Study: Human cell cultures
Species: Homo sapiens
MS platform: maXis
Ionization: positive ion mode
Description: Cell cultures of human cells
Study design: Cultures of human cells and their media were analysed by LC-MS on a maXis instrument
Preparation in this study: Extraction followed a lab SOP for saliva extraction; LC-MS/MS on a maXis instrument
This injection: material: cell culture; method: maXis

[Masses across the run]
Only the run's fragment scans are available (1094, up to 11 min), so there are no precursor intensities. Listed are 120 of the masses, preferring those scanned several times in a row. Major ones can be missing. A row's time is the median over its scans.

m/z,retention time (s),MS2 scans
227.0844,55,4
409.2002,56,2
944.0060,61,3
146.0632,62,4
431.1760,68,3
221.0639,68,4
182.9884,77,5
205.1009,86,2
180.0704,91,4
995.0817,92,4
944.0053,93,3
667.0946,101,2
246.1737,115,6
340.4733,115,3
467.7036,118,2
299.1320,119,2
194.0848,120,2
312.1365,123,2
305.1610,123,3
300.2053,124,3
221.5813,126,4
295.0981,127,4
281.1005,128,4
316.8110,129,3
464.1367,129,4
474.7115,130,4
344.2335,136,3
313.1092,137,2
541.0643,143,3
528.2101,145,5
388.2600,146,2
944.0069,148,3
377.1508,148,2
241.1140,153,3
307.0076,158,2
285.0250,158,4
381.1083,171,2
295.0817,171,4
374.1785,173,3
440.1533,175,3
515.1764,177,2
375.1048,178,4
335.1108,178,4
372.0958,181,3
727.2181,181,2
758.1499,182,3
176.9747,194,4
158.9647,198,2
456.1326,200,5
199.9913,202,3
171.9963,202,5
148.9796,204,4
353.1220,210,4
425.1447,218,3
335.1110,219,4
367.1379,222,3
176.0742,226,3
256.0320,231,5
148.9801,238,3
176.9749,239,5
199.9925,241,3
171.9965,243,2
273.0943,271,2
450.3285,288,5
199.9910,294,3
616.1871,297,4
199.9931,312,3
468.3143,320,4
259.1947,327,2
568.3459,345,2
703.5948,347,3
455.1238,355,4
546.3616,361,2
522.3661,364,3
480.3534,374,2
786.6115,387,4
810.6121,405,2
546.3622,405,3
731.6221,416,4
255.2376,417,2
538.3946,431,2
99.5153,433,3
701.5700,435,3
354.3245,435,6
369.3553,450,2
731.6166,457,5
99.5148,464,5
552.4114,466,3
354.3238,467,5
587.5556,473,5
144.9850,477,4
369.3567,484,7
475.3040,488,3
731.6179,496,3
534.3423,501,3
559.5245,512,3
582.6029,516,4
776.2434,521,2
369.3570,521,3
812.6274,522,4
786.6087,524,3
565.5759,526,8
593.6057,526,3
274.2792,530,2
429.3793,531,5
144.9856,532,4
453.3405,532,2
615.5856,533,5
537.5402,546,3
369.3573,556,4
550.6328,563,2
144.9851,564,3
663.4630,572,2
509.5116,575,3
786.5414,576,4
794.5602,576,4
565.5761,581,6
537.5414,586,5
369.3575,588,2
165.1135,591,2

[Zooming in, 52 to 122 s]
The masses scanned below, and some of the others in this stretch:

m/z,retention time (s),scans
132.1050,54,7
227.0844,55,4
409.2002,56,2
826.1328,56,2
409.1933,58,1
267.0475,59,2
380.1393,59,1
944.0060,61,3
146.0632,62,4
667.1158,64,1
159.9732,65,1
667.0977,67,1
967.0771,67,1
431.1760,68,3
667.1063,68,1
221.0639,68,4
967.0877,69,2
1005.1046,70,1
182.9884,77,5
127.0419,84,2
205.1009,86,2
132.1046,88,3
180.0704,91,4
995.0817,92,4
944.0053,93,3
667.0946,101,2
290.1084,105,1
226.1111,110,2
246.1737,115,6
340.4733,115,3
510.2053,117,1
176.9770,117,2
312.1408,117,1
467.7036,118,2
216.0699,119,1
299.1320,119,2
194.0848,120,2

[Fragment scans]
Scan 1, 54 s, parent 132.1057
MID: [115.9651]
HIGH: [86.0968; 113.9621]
Likely formula C6H13NO2 ([M+H]+, ion C6H14NO2+). (p = 0.77). Likely class: Carboxylic acids and derivatives.
Peaks:
  86.0968 C5H12N+
Structure candidates for C6H13NO2 [M+H]+, most likely first:
  Isoleucine, CCC(C)C(N)C(=O)O, p=13%
  Leucine, CC(C)CC(N)C(=O)O, p=5%
  something else, p=82%

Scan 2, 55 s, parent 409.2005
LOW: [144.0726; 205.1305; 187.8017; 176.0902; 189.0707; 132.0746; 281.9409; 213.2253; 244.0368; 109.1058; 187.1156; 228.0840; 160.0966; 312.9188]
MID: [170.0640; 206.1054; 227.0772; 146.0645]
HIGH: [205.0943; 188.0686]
No confident match or formula.

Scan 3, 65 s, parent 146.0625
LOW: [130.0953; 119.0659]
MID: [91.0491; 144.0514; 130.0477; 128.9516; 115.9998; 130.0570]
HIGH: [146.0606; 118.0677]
Ion formula probably C9H8NO+. This scan alone may not settle the call.

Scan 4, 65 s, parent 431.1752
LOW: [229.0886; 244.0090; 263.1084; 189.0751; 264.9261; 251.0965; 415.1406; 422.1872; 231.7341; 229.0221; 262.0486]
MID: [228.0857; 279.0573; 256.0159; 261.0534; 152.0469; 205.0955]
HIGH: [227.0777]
Ion formula probably C22H24N4NaO4+. This scan alone may not settle the call. (p = 0.71).
Peaks:
  189.0751 C7H10N4NaO+
  251.0965 C14H11N4O+
  415.1406 C21H20N4NaO4+

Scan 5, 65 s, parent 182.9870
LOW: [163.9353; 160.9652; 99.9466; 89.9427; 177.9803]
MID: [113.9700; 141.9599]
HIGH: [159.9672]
Likely inorganic or metal-containing ion. (p = 0.80)

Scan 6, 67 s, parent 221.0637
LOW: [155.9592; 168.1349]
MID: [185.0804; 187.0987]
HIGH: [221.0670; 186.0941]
Probably not a sample metabolite as such: calcium adduct ion, CaC9H13N2O2+. This scan alone may not settle the call. (p = 0.69)

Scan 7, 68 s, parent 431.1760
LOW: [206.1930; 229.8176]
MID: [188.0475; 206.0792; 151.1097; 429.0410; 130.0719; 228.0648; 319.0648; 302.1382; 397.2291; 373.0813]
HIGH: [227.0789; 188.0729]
Ion formula probably C22H24N4NaO4+. This ion alone may not settle the call. (p = 0.67).
Peaks:
  188.0729 C11H10NO2+
  206.0792 C9H13NNaO3+

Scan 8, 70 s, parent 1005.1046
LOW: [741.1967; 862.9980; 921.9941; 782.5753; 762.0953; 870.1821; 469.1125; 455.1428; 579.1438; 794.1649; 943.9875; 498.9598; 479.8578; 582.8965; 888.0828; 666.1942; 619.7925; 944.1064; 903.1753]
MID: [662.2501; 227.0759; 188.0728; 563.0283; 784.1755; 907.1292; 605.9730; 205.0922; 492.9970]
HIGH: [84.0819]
Neutral losses: H3PO4 to 907.1292. By mass alone: 84.0819 C5H10N+.

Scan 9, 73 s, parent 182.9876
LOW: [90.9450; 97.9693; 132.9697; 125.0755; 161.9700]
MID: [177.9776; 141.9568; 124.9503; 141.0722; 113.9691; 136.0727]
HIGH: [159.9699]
Likely inorganic or metal-containing ion. (p = 0.80)

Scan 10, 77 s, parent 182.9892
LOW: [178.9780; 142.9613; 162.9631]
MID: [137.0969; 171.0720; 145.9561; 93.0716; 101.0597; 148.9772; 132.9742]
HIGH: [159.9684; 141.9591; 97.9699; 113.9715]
Ion formula probably C9H4NaOS+. This scan alone may not settle the call. Some main peaks are unassigned, so the spectrum may be mixed.

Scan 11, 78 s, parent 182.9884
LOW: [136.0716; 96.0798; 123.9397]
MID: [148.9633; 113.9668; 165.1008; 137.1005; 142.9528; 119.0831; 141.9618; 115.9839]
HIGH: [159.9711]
Ion formula probably C9H4NaOS+. This scan alone may not settle the call. Some main peaks are unassigned, so the spectrum may be mixed.

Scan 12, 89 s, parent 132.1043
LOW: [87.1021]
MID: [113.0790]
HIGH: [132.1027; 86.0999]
The ion is C6H14NO2+. This scan alone may not settle the call.

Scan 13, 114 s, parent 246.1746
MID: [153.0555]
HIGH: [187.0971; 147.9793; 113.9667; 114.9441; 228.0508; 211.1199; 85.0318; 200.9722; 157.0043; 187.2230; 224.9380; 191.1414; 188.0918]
Ion formula probably C12H24NO4+. This scan alone may not settle the call.

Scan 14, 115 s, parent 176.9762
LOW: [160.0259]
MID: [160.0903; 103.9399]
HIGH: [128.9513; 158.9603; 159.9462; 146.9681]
Likely inorganic or metal-containing ion. This scan alone may not settle the call. (p = 0.75)

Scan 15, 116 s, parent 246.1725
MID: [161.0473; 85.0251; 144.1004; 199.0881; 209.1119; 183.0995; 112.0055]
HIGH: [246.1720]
Ion formula probably C12H24NO4+. This scan alone may not settle the call.

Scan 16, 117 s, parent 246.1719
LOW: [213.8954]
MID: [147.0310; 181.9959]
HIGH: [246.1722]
The ion is C12H24NO4+. This scan alone may not settle the call.

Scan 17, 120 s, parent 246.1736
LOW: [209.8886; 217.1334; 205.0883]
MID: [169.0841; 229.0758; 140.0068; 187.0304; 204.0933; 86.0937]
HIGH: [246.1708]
Ion formula probably C12H24NO4+. This scan alone may not settle the call.

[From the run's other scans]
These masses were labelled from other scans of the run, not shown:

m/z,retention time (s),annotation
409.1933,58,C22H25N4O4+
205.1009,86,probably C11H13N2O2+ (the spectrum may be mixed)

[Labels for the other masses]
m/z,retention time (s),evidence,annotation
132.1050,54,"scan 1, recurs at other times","probably C6H13NO2 [M+H]+ (perhaps background, or a peak's tail)"
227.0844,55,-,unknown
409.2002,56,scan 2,unknown
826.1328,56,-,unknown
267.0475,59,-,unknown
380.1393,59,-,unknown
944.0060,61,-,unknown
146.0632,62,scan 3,tentatively C9H8NO+
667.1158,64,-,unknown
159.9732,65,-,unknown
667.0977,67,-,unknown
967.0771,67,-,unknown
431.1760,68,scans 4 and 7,tentatively C22H24N4NaO4+
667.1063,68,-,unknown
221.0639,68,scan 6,probably a calcium adduct ion
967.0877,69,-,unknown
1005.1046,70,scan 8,unknown
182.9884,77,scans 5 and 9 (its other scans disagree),probably an inorganic or metal-containing ion
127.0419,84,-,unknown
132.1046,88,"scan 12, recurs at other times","probably C6H14NO2+ (perhaps background, or a peak's tail)"
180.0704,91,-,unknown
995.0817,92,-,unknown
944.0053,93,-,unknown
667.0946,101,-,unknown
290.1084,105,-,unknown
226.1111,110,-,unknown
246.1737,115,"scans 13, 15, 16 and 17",tentatively C12H24NO4+
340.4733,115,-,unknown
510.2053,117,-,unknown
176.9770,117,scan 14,probably an inorganic or metal-containing ion
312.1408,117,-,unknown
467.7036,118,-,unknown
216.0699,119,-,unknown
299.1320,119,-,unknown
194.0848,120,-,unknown